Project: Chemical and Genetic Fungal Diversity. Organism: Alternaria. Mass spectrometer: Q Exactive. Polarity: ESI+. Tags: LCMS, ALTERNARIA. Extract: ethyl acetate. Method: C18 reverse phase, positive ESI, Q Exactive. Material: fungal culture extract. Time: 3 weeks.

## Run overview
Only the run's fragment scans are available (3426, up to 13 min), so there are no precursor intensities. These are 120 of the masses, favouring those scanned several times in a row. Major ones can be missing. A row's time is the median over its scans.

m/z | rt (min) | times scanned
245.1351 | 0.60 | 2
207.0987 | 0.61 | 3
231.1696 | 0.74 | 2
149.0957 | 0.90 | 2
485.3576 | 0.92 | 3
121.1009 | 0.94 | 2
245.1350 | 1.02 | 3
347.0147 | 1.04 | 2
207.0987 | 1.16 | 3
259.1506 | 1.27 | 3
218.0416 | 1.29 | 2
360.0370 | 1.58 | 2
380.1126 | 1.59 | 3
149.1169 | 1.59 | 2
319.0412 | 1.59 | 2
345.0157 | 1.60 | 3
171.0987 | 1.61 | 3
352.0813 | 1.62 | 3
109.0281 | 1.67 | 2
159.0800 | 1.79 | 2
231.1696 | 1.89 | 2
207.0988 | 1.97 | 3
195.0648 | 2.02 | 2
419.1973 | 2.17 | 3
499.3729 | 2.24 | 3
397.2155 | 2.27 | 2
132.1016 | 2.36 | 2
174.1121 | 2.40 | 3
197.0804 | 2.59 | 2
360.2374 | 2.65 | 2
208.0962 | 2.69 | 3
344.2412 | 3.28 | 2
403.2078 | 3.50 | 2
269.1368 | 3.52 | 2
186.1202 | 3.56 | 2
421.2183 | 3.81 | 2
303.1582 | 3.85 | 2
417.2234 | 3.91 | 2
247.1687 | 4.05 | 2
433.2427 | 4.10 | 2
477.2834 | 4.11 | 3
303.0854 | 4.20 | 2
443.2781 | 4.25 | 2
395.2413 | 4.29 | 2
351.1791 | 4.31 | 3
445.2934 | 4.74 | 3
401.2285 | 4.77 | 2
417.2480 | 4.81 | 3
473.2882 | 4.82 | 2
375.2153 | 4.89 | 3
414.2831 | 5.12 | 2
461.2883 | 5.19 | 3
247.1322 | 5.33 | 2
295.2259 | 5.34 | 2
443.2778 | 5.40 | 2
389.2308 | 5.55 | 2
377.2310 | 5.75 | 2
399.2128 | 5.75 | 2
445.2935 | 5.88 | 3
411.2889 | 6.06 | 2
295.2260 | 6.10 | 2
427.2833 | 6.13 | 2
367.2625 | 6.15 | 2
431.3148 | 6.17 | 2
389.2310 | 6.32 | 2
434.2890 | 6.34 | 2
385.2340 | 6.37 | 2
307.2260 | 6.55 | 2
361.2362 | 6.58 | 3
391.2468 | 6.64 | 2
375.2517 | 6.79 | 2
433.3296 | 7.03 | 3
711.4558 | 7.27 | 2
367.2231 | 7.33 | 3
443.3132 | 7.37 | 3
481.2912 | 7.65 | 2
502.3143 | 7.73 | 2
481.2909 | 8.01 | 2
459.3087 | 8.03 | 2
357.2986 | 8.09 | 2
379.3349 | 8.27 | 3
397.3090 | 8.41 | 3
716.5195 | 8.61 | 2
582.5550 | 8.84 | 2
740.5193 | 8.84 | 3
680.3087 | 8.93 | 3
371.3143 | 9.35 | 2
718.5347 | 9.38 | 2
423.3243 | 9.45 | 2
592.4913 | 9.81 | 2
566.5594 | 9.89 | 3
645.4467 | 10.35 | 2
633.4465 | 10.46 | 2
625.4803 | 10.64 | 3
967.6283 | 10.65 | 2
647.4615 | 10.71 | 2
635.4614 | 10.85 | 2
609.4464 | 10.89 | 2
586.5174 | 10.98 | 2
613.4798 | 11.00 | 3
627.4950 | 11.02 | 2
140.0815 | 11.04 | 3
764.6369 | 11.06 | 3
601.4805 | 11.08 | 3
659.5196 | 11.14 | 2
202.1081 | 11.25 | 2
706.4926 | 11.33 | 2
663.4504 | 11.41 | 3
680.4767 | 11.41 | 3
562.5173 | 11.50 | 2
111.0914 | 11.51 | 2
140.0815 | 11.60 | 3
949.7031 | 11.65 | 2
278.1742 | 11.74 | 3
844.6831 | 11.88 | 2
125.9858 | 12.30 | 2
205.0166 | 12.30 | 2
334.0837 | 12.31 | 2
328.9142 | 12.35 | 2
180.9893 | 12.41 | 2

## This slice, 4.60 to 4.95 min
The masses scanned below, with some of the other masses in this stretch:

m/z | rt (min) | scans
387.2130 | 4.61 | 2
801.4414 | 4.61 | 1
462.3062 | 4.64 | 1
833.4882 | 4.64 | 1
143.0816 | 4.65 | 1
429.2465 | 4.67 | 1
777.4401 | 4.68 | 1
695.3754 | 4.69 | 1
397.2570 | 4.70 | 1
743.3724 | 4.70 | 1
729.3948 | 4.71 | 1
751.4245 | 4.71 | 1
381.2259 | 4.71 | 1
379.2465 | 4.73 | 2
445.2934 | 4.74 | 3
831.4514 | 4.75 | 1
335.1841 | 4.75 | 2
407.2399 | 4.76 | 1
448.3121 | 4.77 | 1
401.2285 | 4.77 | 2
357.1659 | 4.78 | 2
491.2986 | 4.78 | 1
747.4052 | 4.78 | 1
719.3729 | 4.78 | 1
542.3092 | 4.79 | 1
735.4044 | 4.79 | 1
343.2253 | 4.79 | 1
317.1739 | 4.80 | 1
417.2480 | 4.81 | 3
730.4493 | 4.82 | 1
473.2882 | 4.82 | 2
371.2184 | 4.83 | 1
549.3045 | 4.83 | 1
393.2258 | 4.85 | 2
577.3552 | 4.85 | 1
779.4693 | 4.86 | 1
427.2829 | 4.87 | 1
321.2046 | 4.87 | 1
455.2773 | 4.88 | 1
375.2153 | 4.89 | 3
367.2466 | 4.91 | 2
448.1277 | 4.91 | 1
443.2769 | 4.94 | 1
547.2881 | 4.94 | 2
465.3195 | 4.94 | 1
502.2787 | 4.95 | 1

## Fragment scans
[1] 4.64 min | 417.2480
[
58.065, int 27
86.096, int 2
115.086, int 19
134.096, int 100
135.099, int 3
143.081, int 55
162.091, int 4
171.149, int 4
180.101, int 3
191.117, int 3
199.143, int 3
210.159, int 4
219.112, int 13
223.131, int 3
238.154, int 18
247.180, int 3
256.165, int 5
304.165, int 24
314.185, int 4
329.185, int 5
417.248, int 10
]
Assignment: Likely formula C22H32N4O4 ([M+H]+, ion C22H33N4O4+). Class: Carboxylic acids and derivatives.
Peak formulas, by exact mass:
58.065 = C3H8N+
115.086 = C5H11N2O+
134.096 = C9H12N+
143.081 = C6H11N2O2+
210.159 = C11H20N3O+
219.112 = C12H15N2O2+
238.154 = C12H20N3O2+
256.165 = C12H22N3O3+
304.165 = C16H22N3O3+
329.185 = C19H25N2O3+ loss of C3H8N2O
417.248 = C22H33N4O4+ (precursor)
Ranked candidates for C22H32N4O4 [M+H]+:
CC(C)CC1N=C(O)C(C)N(C)C(=O)CN=C(O)C(Cc2ccccc2)N(C)C1=O: 0.14
CC(C)CC1NC(=O)C(Cc2ccccc2)N(C)C(=O)CNC(=O)C(C)N(C)C1=O (in silico): 0.03
something else: 0.83

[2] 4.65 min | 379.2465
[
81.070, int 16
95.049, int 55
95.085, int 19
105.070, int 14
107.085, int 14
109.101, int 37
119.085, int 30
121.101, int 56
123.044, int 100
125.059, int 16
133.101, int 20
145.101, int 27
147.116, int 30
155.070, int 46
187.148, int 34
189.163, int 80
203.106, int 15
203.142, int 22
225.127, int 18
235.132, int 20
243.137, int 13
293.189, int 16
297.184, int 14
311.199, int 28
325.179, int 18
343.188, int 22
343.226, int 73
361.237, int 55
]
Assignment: The ion is C22H35O5+. Class: Prenol lipids.
Peak formulas, by exact mass:
81.070 = C6H9+
95.049 = C6H7O+
95.085 = C7H11+
105.070 = C8H9+
107.085 = C8H11+
109.101 = C8H13+
119.085 = C9H11+
123.044 = C7H7O2+
125.059 = C7H9O2+
133.101 = C10H13+
145.101 = C11H13+
147.116 = C11H15+
155.070 = C8H11O3+
187.148 = C14H19+
189.163 = C14H21+
203.106 = C13H15O2+
203.142 = C14H19O+
235.132 = C14H19O3+
293.189 = C21H25O+
297.184 = C20H25O2+
311.199 = C21H27O2+
343.226 = C22H31O3+ loss of 2 H2O
361.237 = C22H33O4+ loss of H2O

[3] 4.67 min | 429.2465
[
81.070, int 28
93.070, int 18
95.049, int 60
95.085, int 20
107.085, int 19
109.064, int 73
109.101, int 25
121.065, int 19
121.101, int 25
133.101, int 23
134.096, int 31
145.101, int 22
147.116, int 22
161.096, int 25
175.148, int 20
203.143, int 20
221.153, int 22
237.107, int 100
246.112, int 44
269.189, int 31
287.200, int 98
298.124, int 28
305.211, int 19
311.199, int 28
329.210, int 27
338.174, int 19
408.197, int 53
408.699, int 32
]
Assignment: Likely formula C22H36O8 ([M+H]+, ion C22H37O8+). A better scan would help confirm this.
Peak formulas, by exact mass:
81.070 = C6H9+
93.070 = C7H9+
95.049 = C6H7O+
95.085 = C7H11+
107.085 = C8H11+
109.064 = C7H9O+
109.101 = C8H13+
121.065 = C8H9O+
133.101 = C10H13+
145.101 = C11H13+
147.116 = C11H15+
161.096 = C11H13O+
175.148 = C13H19+
203.143 = C14H19O+
221.153 = C14H21O2+
269.189 = C19H25O+
287.200 = C19H27O2+
305.211 = C19H29O3+
311.199 = C21H27O2+
329.210 = C21H29O3+

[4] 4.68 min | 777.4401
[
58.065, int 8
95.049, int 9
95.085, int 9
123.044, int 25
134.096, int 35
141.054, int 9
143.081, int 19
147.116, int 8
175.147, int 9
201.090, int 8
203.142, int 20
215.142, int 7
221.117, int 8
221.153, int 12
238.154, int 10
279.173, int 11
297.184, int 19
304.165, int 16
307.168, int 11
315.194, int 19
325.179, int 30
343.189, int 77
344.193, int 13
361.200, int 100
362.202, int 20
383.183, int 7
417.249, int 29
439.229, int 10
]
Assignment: Small ions: 147.116 C11H15+, 143.081 C6H11N2O2+, 141.054 C7H9O3+, 134.096 C9H12N+, 123.044 C7H7O2+, 95.085 C7H11+, 95.049 C6H7O+, 58.065 C3H8N+. No confident formula. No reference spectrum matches.

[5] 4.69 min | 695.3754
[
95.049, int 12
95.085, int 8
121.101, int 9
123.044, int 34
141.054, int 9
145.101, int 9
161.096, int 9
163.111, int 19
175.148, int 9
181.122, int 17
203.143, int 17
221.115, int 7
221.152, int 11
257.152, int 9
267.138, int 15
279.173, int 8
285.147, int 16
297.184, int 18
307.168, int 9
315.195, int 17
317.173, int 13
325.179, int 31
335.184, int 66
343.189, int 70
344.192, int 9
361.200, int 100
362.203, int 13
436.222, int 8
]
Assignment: Small ions: 163.111 C11H15O+, 145.101 C11H13+, 141.054 C7H9O3+, 123.044 C7H7O2+, 95.085 C7H11+, 95.049 C6H7O+. Tentative formulas, best first: C40H55O10+ 0.22; C33H60O13P+ 0.14. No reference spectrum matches.

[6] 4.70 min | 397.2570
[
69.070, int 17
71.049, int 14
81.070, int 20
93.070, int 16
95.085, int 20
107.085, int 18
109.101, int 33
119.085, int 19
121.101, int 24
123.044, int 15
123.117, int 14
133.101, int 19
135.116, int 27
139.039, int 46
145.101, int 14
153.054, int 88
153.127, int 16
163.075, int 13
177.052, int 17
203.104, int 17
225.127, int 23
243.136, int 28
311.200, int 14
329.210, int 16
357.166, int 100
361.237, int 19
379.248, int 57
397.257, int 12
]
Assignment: Likely formula C22H36O6 ([M+H]+, ion C22H37O6+). Class: Prenol lipids.
Peak formulas, by exact mass:
69.070 = C5H9+
71.049 = C4H7O+
81.070 = C6H9+
93.070 = C7H9+
95.085 = C7H11+
107.085 = C8H11+
109.101 = C8H13+
119.085 = C9H11+
123.044 = C7H7O2+
123.117 = C9H15+
133.101 = C10H13+
135.116 = C10H15+
139.039 = C7H7O3+
145.101 = C11H13+
153.054 = C8H9O3+
153.127 = C10H17O+
163.075 = C10H11O2+
311.200 = C21H27O2+
329.210 = C21H29O3+
361.237 = C22H33O4+ loss of 2 H2O
379.248 = C22H35O5+ loss of H2O
397.257 = C22H37O6+ (precursor)
Ranked candidates for C22H36O6 [M+H]+:
COC1CC(O)C(=O)C(CC=C(C)CCC=C(C)CCC(O)C(C)(C)O)=C1O (in silico): 0.18
something else: 0.82

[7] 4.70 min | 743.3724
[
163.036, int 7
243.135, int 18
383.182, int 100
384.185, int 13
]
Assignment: Ion formula probably C42H56NaO10+. Class: Naphthopyrans.
Peak formulas, by exact mass:
163.036 = C7H8NaO3+
243.135 = C14H20NaO2+
383.182 = C21H28NaO5+

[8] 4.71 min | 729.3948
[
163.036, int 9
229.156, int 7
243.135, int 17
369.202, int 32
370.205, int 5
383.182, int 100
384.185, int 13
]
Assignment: Ion formula probably C42H58NaO9+. Another ion of the same compound would help confirm this.
Peak formulas, by exact mass:
163.036 = C7H8NaO3+
229.156 = C14H22NaO+
243.135 = C14H20NaO2+
369.202 = C21H30NaO4+
383.182 = C21H28NaO5+

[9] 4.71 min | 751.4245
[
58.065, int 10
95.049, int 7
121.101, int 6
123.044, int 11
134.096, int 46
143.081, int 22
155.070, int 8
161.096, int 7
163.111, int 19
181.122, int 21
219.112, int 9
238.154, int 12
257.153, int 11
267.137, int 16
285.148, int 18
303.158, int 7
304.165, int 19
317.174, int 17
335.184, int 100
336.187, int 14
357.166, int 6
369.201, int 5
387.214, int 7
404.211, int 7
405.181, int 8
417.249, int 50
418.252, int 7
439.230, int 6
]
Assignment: Small ions: 163.111 C11H15O+, 155.070 C8H11O3+, 143.081 C6H11N2O2+, 134.096 C9H12N+, 123.044 C7H7O2+, 95.049 C6H7O+, 58.065 C3H8N+. No confident formula. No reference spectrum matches.

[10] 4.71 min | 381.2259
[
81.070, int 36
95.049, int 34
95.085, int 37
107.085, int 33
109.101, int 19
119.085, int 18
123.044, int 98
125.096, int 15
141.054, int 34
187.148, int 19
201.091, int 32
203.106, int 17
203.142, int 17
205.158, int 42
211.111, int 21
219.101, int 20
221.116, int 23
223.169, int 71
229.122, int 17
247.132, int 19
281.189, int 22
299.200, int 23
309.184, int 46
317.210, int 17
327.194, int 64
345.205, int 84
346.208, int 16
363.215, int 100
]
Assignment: The ion is C21H33O6+.
Peak formulas, by exact mass:
81.070 = C6H9+
95.049 = C6H7O+
95.085 = C7H11+
107.085 = C8H11+
109.101 = C8H13+
119.085 = C9H11+
123.044 = C7H7O2+
125.096 = C8H13O+
141.054 = C7H9O3+
187.148 = C14H19+
201.091 = C13H13O2+
203.106 = C13H15O2+
203.142 = C14H19O+
205.158 = C14H21O+
219.101 = C13H15O3+
221.116 = C13H17O3+
223.169 = C14H23O2+
247.132 = C15H19O3+
281.189 = C20H25O+
299.200 = C20H27O2+
309.184 = C21H25O2+
317.210 = C20H29O3+ loss of CH2O2 + H2O
327.194 = C21H27O3+ loss of 3 H2O
345.205 = C21H29O4+ loss of 2 H2O
363.215 = C21H31O5+ loss of H2O

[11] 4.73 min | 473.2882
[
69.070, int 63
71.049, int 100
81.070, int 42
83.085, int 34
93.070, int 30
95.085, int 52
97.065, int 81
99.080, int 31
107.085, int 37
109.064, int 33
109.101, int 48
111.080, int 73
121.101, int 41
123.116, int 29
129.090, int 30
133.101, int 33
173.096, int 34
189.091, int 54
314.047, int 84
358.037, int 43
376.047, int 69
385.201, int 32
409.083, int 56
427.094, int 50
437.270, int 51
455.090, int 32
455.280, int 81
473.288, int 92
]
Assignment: Small ions: 133.101 C10H13+, 129.090 C7H13O2+, 123.116 C9H15+, 111.080 C7H11O+, 109.101 C8H13+, 109.064 C7H9O+, 107.085 C8H11+, 99.080 C6H11O+, 97.065 C6H9O+, 95.085 C7H11+, 93.070 C7H9+, 83.085 C6H11+, 81.070 C6H9+, 71.049 C4H7O+, 69.070 C5H9+. No confident formula. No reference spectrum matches.

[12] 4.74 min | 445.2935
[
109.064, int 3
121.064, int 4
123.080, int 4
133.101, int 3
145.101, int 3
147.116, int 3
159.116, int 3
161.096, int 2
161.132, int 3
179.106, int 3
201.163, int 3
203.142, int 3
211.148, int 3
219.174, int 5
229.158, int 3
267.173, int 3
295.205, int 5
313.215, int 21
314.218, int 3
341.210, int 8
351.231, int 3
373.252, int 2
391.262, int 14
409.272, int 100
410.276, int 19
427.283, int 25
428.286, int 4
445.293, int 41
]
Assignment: The ion is C27H41O5+.
Peak formulas, by exact mass:
219.174 = C15H23O+
295.205 = C21H27O+
313.215 = C21H29O2+
341.210 = C22H29O3+
391.262 = C27H35O2+ loss of 3 H2O
409.272 = C27H37O3+ loss of 2 H2O
427.283 = C27H39O4+ loss of H2O
445.293 = C27H41O5+ (precursor)

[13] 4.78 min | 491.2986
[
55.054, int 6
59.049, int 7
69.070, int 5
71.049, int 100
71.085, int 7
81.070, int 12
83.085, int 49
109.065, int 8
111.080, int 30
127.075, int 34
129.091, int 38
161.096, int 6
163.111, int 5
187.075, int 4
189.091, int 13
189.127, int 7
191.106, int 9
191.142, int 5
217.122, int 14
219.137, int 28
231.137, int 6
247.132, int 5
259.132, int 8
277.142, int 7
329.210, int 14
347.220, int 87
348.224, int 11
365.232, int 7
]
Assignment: Ion formula probably C28H43O7+.
Peak formulas, by exact mass:
55.054 = C4H7+
59.049 = C3H7O+
69.070 = C5H9+
71.049 = C4H7O+
71.085 = C5H11+
81.070 = C6H9+
83.085 = C6H11+
109.065 = C7H9O+
111.080 = C7H11O+
127.075 = C7H11O2+
129.091 = C7H13O2+
161.096 = C11H13O+
163.111 = C11H15O+
187.075 = C12H11O2+
189.091 = C12H13O2+
189.127 = C13H17O+
191.106 = C12H15O2+
191.142 = C13H19O+
217.122 = C14H17O2+
219.137 = C14H19O2+
231.137 = C15H19O2+
247.132 = C15H19O3+
259.132 = C16H19O3+
277.142 = C16H21O4+
329.210 = C21H29O3+
347.220 = C21H31O4+
365.232 = C21H33O5+

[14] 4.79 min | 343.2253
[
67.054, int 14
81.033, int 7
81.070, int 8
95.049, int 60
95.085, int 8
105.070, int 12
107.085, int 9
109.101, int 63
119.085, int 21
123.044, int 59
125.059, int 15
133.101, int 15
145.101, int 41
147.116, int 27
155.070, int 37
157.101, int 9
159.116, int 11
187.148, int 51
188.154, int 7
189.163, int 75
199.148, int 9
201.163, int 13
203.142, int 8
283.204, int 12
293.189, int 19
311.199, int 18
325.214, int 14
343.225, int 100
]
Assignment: The ion is C22H31O3+. May be an in-source fragment.
Peak formulas, by exact mass:
67.054 = C5H7+
81.033 = C5H5O+
81.070 = C6H9+
95.049 = C6H7O+
95.085 = C7H11+
105.070 = C8H9+
107.085 = C8H11+
109.101 = C8H13+
119.085 = C9H11+
123.044 = C7H7O2+
125.059 = C7H9O2+
133.101 = C10H13+
145.101 = C11H13+
147.116 = C11H15+
155.070 = C8H11O3+
157.101 = C12H13+
159.116 = C12H15+
187.148 = C14H19+
189.163 = C14H21+
199.148 = C15H19+
201.163 = C15H21+
203.142 = C14H19O+
283.204 = C20H27O+ loss of C2H4O2
293.189 = C21H25O+
311.199 = C21H27O2+ loss of CH4O
325.214 = C22H29O2+ loss of H2O
343.225 = C22H31O3+ (precursor)

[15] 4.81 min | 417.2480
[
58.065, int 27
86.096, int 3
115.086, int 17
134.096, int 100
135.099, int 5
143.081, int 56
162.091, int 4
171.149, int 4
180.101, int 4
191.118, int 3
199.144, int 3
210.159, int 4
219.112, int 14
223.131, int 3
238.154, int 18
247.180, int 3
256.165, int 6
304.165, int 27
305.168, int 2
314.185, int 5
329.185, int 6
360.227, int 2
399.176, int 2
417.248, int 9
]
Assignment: Likely formula C22H32N4O4 ([M+H]+, ion C22H33N4O4+). Class: Carboxylic acids and derivatives.
Peak formulas, by exact mass:
58.065 = C3H8N+
115.086 = C5H11N2O+
134.096 = C9H12N+
143.081 = C6H11N2O2+
162.091 = C10H12NO+
219.112 = C12H15N2O2+
238.154 = C12H20N3O2+
256.165 = C12H22N3O3+
304.165 = C16H22N3O3+
314.185 = C18H24N3O2+
329.185 = C19H25N2O3+ loss of C3H8N2O
417.248 = C22H33N4O4+ (precursor)
Ranked candidates for C22H32N4O4 [M+H]+:
CC(C)CC1N=C(O)C(C)N(C)C(=O)CN=C(O)C(Cc2ccccc2)N(C)C1=O: 0.14
CC(C)CC1NC(=O)C(Cc2ccccc2)N(C)C(=O)CNC(=O)C(C)N(C)C1=O (in silico): 0.03
something else: 0.83

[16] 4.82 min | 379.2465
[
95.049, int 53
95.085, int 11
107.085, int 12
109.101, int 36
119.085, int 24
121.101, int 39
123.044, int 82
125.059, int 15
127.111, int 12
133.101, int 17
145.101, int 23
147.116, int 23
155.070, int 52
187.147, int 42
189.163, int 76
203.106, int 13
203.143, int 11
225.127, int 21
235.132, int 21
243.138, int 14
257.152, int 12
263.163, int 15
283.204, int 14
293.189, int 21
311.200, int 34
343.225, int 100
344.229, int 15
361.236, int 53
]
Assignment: Appears at about the same time as scan 6, and together they fit one molecule, C22H36O6, as [M+H]+ there and [M+H-H2O]+ here. So this ion is probably C22H35O5+.
Peak formulas, by exact mass:
95.049 = C6H7O+
95.085 = C7H11+
107.085 = C8H11+
109.101 = C8H13+
119.085 = C9H11+
123.044 = C7H7O2+
125.059 = C7H9O2+
127.111 = C8H15O+
133.101 = C10H13+
145.101 = C11H13+
147.116 = C11H15+
155.070 = C8H11O3+
187.147 = C14H19+
189.163 = C14H21+
203.106 = C13H15O2+
203.143 = C14H19O+
235.132 = C14H19O3+
263.163 = C16H23O3+
283.204 = C20H27O+
293.189 = C21H25O+
311.200 = C21H27O2+
343.225 = C22H31O3+ loss of 2 H2O
361.236 = C22H33O4+ loss of H2O

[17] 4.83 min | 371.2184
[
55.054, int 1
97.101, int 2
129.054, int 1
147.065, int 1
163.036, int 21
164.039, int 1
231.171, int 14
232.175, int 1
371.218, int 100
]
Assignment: Likely formula C21H32O4 ([M+Na]+, ion C21H32NaO4+).
Peak formulas, by exact mass:
97.101 = C7H13+
129.054 = C6H9O3+
163.036 = C7H8NaO3+
231.171 = C14H24NaO+
371.218 = C21H32NaO4+ (precursor)
Ranked candidates for C21H32O4 [M+Na]+:
ACTG toxin B, CC(C)=CCC=C(C)C1CCC(C)(O)C1CC1=C(O)CCC(O)C1=O: 0.04
CC(C)=CCCC(C)C1(O)CCC2(C)OC3=C(CC21)C(=O)C(O)CC3: 0.04
Tricycloalternarene I, CC(C)=CCCC(C)(O)C1CCC2(C)OC3=C(CC12)C(=O)C(O)CC3: 0.04
something else: 0.88

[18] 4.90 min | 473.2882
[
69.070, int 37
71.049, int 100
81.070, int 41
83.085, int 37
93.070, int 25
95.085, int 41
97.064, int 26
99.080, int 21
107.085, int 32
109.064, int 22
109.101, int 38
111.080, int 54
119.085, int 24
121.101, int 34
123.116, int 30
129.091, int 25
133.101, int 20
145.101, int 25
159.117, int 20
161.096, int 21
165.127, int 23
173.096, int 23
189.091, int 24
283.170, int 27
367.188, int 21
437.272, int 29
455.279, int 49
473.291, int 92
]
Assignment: The ion is C28H41O6+.
Peak formulas, by exact mass:
69.070 = C5H9+
71.049 = C4H7O+
81.070 = C6H9+
83.085 = C6H11+
93.070 = C7H9+
95.085 = C7H11+
97.064 = C6H9O+
99.080 = C6H11O+
107.085 = C8H11+
109.064 = C7H9O+
109.101 = C8H13+
111.080 = C7H11O+
119.085 = C9H11+
123.116 = C9H15+
129.091 = C7H13O2+
133.101 = C10H13+
145.101 = C11H13+
159.117 = C12H15+
161.096 = C11H13O+
165.127 = C11H17O+
173.096 = C12H13O+
189.091 = C12H13O2+
455.279 = C28H39O5+ loss of H2O
473.291 = C28H41O6+ (precursor)

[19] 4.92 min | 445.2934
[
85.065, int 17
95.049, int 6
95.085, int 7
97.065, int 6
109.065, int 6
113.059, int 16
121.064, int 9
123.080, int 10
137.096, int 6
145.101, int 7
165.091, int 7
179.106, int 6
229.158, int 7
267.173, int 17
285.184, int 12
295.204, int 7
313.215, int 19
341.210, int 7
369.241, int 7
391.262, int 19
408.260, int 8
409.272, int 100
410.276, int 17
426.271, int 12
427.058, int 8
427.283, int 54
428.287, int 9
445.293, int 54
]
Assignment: The ion is C27H41O5+.
Peak formulas, by exact mass:
85.065 = C5H9O+
95.049 = C6H7O+
95.085 = C7H11+
97.065 = C6H9O+
109.065 = C7H9O+
113.059 = C6H9O2+
121.064 = C8H9O+
123.080 = C8H11O+
137.096 = C9H13O+
145.101 = C11H13+
165.091 = C10H13O2+
179.106 = C11H15O2+
229.158 = C16H21O+
267.173 = C19H23O+
285.184 = C19H25O2+
295.204 = C21H27O+
313.215 = C21H29O2+
341.210 = C22H29O3+
369.241 = C24H33O3+ loss of C3H8O2
391.262 = C27H35O2+ loss of 3 H2O
409.272 = C27H37O3+ loss of 2 H2O
427.283 = C27H39O4+ loss of H2O
445.293 = C27H41O5+ (precursor)

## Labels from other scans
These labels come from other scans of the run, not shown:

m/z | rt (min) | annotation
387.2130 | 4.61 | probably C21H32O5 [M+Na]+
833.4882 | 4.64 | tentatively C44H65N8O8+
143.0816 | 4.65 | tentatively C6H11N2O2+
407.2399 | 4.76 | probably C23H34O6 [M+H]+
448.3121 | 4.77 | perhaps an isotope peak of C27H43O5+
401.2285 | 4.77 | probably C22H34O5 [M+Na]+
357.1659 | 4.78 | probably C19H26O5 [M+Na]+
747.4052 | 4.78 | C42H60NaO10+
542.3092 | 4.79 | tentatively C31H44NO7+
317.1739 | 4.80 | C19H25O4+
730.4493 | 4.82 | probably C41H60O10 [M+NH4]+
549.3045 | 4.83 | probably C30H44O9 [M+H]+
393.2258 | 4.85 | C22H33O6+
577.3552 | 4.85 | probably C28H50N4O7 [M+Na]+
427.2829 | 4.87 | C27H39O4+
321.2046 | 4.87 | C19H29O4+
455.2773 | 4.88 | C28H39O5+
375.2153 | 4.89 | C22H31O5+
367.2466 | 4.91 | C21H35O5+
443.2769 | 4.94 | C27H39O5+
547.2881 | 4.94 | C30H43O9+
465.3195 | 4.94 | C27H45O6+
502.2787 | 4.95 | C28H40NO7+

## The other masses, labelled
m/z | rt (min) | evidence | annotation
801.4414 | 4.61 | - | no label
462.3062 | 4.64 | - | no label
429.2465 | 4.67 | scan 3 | probably C22H36O8 [M+H]+
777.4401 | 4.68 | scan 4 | no label
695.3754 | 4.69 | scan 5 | no label
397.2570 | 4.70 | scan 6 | probably C22H36O6 [M+H]+
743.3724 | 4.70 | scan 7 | tentatively C42H56NaO10+
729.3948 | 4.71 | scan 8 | tentatively C42H58NaO9+
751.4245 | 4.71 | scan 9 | no label
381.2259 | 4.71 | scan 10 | C21H33O6+
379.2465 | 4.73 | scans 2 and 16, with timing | probably [M+H-H2O]+ of the molecule that gives 397.2570 (C22H36O6)
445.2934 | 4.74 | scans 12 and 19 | C27H41O5+
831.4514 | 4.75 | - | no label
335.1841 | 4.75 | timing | probably [M+H]+ of the molecule that gives 357.1659 (C19H26O5)
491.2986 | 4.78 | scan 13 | tentatively C28H43O7+
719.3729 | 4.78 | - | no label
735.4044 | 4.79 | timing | probably [M+Na]+ of the molecule that gives 730.4493 (C41H60O10)
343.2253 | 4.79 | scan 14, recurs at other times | C22H31O3+ (perhaps background, or a peak's tail)
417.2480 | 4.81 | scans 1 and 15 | probably C22H32N4O4 [M+H]+
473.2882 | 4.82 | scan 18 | C28H41O6+
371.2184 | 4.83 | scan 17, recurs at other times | probably C21H32O4 [M+Na]+ (perhaps background, or a peak's tail)
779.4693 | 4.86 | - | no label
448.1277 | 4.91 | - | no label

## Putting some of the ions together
- At 4.70 min, 2 masses probably come from one molecule, C22H36O6: 397.2570 [M+H]+ and 379.2465 [M+H-H2O]+.
- At 4.78 min, 2 masses probably come from one molecule, C19H26O5: 357.1659 [M+Na]+ and 335.1841 [M+H]+.
- At 4.82 min, 2 masses probably come from one molecule, C41H60O10: 730.4493 [M+NH4]+ and 735.4044 [M+Na]+.